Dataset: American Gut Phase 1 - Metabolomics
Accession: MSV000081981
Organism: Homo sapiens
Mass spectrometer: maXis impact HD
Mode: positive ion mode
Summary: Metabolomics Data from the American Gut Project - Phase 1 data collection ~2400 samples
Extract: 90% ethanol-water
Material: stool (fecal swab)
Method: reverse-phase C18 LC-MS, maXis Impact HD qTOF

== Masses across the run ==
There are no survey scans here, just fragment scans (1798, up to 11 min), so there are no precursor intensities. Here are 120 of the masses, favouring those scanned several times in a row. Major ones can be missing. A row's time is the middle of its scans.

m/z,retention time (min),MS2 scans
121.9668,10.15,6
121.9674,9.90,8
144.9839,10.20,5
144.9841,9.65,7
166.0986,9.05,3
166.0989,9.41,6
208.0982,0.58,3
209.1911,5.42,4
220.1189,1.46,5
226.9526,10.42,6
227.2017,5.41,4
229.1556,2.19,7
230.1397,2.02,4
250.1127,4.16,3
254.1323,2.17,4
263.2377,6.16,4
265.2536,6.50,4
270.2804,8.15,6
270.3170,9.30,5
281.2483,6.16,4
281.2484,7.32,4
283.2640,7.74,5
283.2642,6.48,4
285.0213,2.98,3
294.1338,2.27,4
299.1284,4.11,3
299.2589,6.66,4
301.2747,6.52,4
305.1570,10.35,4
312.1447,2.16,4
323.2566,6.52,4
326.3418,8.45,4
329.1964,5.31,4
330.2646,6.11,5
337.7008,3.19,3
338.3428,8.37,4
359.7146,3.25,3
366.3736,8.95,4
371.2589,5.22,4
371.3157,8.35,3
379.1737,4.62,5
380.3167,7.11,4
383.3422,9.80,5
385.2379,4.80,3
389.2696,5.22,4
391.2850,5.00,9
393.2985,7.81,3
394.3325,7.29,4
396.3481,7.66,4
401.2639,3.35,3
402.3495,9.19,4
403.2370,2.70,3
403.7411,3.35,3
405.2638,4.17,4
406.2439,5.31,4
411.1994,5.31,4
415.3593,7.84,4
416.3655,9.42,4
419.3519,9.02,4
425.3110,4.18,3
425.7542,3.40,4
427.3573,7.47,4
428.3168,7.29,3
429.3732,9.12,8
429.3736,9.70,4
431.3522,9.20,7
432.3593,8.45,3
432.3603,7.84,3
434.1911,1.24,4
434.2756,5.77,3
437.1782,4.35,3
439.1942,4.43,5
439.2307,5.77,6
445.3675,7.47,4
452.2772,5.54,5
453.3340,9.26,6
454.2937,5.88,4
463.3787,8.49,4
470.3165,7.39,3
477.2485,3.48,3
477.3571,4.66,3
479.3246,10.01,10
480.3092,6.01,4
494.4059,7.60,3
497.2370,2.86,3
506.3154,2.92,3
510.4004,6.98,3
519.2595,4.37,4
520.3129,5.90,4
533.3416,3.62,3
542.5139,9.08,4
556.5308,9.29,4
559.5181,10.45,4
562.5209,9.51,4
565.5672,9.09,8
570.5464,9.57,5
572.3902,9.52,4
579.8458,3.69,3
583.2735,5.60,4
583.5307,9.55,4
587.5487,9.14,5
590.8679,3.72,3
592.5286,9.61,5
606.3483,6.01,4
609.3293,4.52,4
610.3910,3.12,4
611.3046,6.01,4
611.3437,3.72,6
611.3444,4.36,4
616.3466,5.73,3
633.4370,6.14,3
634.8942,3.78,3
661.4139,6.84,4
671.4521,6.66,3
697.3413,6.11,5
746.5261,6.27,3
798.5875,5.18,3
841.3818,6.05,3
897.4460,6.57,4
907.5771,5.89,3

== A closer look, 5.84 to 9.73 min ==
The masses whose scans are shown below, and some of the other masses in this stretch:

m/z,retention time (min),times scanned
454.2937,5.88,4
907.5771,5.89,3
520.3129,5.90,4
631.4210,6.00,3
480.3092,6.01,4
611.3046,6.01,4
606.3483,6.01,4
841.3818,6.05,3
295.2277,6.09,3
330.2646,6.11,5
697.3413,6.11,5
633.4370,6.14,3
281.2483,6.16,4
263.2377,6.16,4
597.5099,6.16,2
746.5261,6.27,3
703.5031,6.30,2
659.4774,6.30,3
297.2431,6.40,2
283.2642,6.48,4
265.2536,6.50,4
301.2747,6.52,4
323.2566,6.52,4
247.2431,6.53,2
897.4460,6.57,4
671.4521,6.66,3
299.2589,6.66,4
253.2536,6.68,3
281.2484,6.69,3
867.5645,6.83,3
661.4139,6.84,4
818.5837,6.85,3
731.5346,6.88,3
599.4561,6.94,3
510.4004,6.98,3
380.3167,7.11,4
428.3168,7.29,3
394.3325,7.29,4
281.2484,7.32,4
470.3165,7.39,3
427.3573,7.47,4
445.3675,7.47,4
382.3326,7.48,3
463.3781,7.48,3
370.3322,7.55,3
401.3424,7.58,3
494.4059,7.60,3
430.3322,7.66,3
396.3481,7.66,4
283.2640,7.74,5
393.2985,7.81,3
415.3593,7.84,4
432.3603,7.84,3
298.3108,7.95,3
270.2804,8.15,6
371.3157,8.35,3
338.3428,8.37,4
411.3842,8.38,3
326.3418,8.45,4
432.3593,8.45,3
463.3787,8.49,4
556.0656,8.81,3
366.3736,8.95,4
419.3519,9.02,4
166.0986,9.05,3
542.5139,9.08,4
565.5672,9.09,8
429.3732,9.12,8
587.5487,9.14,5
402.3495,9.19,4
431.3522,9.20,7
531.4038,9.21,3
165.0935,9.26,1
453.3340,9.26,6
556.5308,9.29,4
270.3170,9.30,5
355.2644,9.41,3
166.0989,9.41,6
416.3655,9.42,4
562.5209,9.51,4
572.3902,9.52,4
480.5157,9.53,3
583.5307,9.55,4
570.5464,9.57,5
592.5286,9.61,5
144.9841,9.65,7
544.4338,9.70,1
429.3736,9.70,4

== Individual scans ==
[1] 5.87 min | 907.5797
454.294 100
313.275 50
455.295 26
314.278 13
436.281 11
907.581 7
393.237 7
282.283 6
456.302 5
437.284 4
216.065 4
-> Composition C42H89N2O14P2+; not identified further.

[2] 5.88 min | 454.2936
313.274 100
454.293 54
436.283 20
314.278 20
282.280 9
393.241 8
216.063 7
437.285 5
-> LPE 16:0, C21H44NO7P, [M+H]+; lysophosphatidylethanolamine by its class-specific fragments.

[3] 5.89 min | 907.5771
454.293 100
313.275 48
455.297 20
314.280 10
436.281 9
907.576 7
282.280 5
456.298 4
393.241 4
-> Appears at about the same time as scan 2, and the two masses fit one molecule, C21H44NO7P, as [M+H]+ there and [2M+H]+ here. The ion is then C42H89N2O14P2+.

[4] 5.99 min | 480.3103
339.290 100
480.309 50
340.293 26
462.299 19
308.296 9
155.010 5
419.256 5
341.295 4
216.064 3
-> Level 3: LPE 18:1 | C23H46NO7P | [M+H]+. Double-bond position and branching are not determined.

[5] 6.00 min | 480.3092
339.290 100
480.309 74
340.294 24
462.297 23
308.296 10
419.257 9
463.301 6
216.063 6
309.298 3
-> Lipid: LPE 18:1 (C23H46NO7P, [M+H]+).

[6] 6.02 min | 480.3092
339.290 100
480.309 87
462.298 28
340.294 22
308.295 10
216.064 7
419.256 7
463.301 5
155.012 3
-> LPE 18:1, C23H46NO7P, [M+H]+; lysophosphatidylethanolamine by its class-specific fragments.

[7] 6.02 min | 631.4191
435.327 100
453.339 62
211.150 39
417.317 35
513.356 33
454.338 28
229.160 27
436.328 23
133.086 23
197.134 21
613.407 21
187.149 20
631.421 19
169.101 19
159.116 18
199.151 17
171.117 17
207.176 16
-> Ion C37H59O8+, likely [M+H]+ of C37H58O8; structure open. This scan alone may not settle the call.

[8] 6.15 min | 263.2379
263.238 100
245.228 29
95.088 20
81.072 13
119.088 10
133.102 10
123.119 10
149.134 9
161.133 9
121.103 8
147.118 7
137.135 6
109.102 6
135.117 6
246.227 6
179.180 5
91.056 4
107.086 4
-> Composition C18H31O+; not identified further.

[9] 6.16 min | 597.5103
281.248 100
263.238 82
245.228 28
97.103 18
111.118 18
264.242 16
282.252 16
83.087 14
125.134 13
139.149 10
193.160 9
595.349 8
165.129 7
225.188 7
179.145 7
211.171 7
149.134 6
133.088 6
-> Composition C36H69O6+; not identified further.

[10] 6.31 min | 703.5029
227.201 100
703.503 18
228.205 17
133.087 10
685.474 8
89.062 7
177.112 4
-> Ranked ion formulas (unconfirmed): C39H67N4O7+, score 0.13. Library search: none.

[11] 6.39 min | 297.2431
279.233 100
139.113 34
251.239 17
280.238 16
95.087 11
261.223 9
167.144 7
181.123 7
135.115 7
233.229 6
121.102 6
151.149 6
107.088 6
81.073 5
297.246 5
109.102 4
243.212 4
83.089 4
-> Ion C18H33O3+, likely [M+H]+ of C18H32O3; structure open.

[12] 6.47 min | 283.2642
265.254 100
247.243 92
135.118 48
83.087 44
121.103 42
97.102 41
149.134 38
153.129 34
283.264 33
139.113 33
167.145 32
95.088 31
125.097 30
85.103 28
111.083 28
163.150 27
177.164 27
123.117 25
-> Peaks explained: 265.254 C18H33O+, 247.243 C18H31+, 135.118 C10H15+, 121.103 C9H13+. Composition C18H35O2+; not identified further.

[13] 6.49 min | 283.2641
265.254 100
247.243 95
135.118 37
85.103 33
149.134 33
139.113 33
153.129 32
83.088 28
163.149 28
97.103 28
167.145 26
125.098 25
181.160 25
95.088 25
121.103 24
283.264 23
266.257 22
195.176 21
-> Composition C18H35O2+; not identified further.

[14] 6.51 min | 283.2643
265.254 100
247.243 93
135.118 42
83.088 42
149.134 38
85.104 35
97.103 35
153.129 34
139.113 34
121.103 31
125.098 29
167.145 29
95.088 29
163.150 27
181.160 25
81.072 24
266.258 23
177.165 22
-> Composition C18H35O2+; not identified further.

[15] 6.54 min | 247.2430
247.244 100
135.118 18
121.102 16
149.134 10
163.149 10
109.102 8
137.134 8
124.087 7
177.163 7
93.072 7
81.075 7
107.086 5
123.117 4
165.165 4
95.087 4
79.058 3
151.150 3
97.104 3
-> Fragments: 163.149 C12H19+, 149.134 C11H17+, 135.118 C10H15+, 121.102 C9H13+. Composition C18H31+; not identified further.

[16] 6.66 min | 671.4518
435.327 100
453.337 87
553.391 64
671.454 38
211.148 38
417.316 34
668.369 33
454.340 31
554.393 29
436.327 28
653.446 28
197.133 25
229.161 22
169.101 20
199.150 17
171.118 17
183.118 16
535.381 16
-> Neutral losses: H2O to 653.446. Ion C40H63O8+, likely [M+H]+ of C40H62O8; structure open.

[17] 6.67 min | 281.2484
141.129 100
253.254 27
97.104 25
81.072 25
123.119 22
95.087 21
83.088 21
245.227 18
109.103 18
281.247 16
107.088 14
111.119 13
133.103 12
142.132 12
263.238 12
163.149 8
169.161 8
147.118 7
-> Peaks explained: 253.254 C17H33O+, 245.227 C18H29+, 141.129 C9H17O+, 123.119 C9H15+. Composition C18H33O2+; not identified further.

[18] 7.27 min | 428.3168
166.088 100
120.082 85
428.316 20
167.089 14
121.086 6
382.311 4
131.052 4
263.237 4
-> FA 18:2 amide of phenylalanine, C27H41NO3, [M+H]+ (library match). Double-bond position and branching are not determined.

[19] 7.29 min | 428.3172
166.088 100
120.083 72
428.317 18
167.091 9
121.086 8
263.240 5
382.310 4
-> Lipid FA 18:2 amide of phenylalanine (C27H41NO3, [M+H]+), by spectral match. The chain is known only by its carbons and double bonds.

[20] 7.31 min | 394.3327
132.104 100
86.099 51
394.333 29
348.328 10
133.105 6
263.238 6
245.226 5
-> FA 18:2 amide of leucine, C24H43NO3, [M+H]+ (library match). The chain is known only by its carbons and double bonds.

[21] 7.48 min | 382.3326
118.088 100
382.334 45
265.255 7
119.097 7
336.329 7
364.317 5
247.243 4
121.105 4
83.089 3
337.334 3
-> Ion C23H44NO3+, likely [M+H]+ of C23H43NO3; structure open. This scan alone may not settle the call.

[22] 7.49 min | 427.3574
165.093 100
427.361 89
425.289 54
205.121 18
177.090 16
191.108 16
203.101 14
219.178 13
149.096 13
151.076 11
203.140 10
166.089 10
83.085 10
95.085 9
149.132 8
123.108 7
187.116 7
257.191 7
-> Fragments: 191.108 C12H15O2+, 151.076 C9H11O2+. Tentative composition C29H47O2+. Some main peaks are unassigned, so the spectrum may be mixed.

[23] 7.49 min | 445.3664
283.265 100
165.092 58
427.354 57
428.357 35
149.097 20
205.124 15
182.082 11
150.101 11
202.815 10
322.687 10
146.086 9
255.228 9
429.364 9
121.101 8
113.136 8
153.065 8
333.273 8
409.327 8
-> Composition C29H49O3+; not identified further. This scan alone may not settle the call.

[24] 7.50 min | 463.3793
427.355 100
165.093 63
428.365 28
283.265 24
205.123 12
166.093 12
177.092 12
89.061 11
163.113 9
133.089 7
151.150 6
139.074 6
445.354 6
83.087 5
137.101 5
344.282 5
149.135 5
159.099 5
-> Composition C29H51O4+; not identified further. This scan alone may not settle the call.

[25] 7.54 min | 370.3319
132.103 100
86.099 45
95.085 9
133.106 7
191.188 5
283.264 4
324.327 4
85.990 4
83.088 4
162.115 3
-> Composition C22H44NO3+; not identified further. This scan alone may not settle the call.

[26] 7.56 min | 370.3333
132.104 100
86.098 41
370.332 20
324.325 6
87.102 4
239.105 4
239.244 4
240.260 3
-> Composition C22H44NO3+; not identified further. This scan alone may not settle the call. Some main peaks are unassigned, so the spectrum may be mixed.

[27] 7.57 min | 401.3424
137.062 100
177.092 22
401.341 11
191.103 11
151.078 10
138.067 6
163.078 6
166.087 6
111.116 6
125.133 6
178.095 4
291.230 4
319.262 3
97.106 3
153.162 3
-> Composition C27H45O2+; not identified further. This scan alone may not settle the call.
Possible structures for C27H44O2 [M+H]+ (probability):
- CC(C)=CCCC(C)CCCC(C)CCCC1(C)CCc2cc(O)cc(C)c2O1: 0.26
- Cc1cc(O)cc2c1OC(C)(C=CCC(C)CCCC(C)CCCC(C)C)CC2: 0.09
- CC(=CCCC(C)CCCC1(C)CCc2cc(O)cc(C)c2O1)CCCC(C)C: 0.08
- CC(=CCCC1(C)CCc2cc(O)cc(C)c2O1)CCCC(C)CCCC(C)C: 0.07
- other: 0.50

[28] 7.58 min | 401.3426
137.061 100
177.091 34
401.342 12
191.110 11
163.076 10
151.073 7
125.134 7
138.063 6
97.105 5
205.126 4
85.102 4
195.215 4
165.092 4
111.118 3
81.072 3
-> Composition C27H45O2+; not identified further. This scan alone may not settle the call.
Possible structures for C27H44O2 [M+H]+ (probability):
- CC(C)=CCCC(C)CCCC(C)CCCC1(C)CCc2cc(O)cc(C)c2O1: 0.26
- Cc1cc(O)cc2c1OC(C)(C=CCC(C)CCCC(C)CCCC(C)C)CC2: 0.09
- CC(=CCCC(C)CCCC1(C)CCc2cc(O)cc(C)c2O1)CCCC(C)C: 0.08
- CC(=CCCC1(C)CCc2cc(O)cc(C)c2O1)CCCC(C)CCCC(C)C: 0.07
- other: 0.50

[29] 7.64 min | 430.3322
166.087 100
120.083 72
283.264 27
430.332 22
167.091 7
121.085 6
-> Characteristic ions: 120.083 phenylalanine immonium. Lipid FA 18:1 amide of phenylalanine (C27H43NO3, [M+H]+), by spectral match. The chain is known only by its carbons and double bonds.

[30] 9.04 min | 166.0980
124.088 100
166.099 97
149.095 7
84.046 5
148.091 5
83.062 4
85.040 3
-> Composition C8H12N3O+; not identified further.

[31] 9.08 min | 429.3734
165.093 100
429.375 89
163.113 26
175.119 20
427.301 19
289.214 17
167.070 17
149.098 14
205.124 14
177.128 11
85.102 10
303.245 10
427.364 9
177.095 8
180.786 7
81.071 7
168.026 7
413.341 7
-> Assigned ions: 205.124 C13H17O2+, 177.128 C12H17O+, 165.093 C10H13O2+, 163.113 C11H15O+, 149.098 C10H13O+, 85.102 C6H13+. Composition C29H49O2+; not identified further.

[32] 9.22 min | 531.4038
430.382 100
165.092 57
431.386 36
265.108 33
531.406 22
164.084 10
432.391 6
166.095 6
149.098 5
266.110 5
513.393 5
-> Composition C33H55O5+; not identified further.

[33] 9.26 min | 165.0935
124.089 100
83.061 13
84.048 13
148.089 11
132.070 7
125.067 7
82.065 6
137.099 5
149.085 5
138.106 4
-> Formula: undetermined. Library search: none.

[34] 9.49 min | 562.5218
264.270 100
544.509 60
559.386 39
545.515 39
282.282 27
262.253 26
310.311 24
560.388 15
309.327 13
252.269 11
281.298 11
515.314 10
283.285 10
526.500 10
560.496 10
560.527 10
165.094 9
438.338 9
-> The fragments point to ceramide: Cer 18:1;O2/18:2, C36H67NO3, [M+H]+.

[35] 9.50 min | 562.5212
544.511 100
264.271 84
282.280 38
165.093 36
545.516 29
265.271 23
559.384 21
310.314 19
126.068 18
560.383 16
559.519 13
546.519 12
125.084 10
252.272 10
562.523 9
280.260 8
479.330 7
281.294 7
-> The fragments point to ceramide: Cer 18:1;O2/18:2, C36H67NO3, [M+H]+. Double-bond positions are not determined.

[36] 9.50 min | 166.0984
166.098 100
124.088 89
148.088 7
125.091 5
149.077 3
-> Assigned product ions: 148.088 C8H10N3+, 124.088 C6H10N3+. Ion C8H12N3O+, likely [M+H]+ of C8H11N3O; structure open.
Possible structures for C8H11N3O [M+H]+ (probability):
- N-(4,6-dimethylpyrimidin-2-yl)acetamide, CC(=O)Nc1nc(C)cc(C)n1: 0.05
- N-(2,5-dimethylpyrimidin-4-yl)acetamide, CC(=O)Nc1nc(C)ncc1C (in silico): 0.05
- other: 0.90

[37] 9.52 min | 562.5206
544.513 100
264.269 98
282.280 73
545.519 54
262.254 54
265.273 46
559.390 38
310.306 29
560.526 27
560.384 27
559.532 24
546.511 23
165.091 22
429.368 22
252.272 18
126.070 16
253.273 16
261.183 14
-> Fragments are those of a ceramide. Mass fits Cer 36:3;O2, C36H67NO3, as [M+H]+.

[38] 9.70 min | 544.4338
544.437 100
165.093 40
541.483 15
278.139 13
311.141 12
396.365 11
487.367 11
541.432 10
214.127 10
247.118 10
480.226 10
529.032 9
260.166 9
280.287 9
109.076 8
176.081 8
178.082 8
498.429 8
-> Neutral losses: CH2O2 to 498.429. Fragments with one fitting formula: 165.093 C10H13O2+. Formula: undetermined. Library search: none.

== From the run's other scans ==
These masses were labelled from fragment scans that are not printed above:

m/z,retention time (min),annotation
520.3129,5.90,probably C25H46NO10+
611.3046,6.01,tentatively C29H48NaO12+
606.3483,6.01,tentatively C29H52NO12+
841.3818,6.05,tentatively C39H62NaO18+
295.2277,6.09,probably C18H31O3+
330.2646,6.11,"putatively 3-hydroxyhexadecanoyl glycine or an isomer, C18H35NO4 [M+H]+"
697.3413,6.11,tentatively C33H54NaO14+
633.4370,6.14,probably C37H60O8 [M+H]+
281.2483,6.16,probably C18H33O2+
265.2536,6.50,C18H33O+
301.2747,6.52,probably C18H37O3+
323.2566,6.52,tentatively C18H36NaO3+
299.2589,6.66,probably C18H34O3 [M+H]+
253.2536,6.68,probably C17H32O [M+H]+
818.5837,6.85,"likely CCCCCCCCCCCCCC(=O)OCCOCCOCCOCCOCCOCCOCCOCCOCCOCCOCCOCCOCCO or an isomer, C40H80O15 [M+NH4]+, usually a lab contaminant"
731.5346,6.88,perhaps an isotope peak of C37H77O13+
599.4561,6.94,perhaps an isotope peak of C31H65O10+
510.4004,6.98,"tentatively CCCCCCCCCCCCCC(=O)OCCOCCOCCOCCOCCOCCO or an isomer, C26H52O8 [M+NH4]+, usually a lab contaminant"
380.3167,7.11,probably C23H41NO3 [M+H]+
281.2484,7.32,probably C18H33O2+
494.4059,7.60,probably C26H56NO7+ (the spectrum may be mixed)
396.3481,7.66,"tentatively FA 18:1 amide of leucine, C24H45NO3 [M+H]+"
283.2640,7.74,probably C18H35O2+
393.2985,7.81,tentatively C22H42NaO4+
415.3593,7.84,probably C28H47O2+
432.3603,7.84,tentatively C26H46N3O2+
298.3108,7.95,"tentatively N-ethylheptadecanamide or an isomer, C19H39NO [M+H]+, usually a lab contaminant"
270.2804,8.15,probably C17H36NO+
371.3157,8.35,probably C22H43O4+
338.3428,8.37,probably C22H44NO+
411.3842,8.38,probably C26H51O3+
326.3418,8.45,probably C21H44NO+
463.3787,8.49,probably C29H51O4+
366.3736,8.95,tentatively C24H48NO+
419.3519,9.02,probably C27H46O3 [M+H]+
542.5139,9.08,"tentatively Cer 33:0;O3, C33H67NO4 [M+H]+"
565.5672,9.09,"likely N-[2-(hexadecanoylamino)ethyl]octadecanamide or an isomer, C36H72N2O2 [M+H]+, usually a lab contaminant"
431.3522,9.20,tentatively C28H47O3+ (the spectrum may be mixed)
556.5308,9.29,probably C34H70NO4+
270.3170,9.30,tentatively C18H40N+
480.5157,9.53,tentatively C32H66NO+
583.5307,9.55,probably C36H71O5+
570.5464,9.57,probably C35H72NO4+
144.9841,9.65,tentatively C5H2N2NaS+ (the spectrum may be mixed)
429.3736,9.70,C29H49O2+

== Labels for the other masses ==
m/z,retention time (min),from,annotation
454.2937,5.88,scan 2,"LPE 16:0, C21H44NO7P [M+H]+"
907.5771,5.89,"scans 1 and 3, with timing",probably [2M+H]+ of the molecule that gives 454.2937 (LPE 16:0)
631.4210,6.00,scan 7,probably C37H58O8 [M+H]+
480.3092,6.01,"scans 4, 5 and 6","LPE 18:1, C23H46NO7P [M+H]+"
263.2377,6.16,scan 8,C18H31O+
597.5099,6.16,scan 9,C36H69O6+
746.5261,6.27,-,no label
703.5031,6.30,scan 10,no label
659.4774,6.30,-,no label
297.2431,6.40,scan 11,probably C18H32O3 [M+H]+
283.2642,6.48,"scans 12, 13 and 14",C18H35O2+
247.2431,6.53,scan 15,C18H31+
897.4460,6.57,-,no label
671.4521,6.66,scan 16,probably C40H62O8 [M+H]+
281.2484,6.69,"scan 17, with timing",probably [M+H-H2O]+ of the molecule that gives 299.2589 (C18H34O3)
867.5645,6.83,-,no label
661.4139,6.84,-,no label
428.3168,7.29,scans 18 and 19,"putatively FA 18:2 amide of phenylalanine, C27H41NO3 [M+H]+"
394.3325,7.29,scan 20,"putatively FA 18:2 amide of leucine, C24H43NO3 [M+H]+"
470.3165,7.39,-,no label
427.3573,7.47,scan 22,tentatively C29H47O2+ (the spectrum may be mixed)
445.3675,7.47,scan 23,probably C29H49O3+
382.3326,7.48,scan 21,probably C23H43NO3 [M+H]+
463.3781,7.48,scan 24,probably C29H51O4+
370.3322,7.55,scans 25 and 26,probably C22H44NO3+
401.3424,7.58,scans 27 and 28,probably C27H45O2+
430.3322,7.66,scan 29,"putatively FA 18:1 amide of phenylalanine, C27H43NO3 [M+H]+"
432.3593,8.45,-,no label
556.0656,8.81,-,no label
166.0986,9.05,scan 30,C8H12N3O+
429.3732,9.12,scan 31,C29H49O2+
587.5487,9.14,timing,"probably [M+Na]+ of the molecule that gives 565.5672 (likely N-[2-(hexadecanoylamino)ethyl]octadecanamide or an isomer), usually a lab contaminant"
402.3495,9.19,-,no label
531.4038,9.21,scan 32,C33H55O5+
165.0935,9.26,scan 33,no label
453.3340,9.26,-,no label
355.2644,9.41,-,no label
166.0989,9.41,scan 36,probably C8H11N3O [M+H]+
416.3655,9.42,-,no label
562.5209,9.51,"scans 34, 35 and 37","Cer 18:1;O2/18:2, C36H67NO3 [M+H]+"
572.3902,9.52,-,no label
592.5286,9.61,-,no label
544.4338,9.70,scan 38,no label

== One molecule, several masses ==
- At 5.88 min, 2 masses probably come from one molecule, LPE 16:0 (C21H44NO7P): 454.2937 [M+H]+ and 907.5771 [2M+H]+.
- At 6.66 min, 2 masses probably come from one molecule, C18H34O3: 299.2589 [M+H]+ and 281.2484 [M+H-H2O]+.
- At 9.09 min, 2 masses probably come from one molecule, likely N-[2-(hexadecanoylamino)ethyl]octadecanamide or an isomer (C36H72N2O2), usually a lab contaminant: 565.5672 [M+H]+ and 587.5487 [M+Na]+.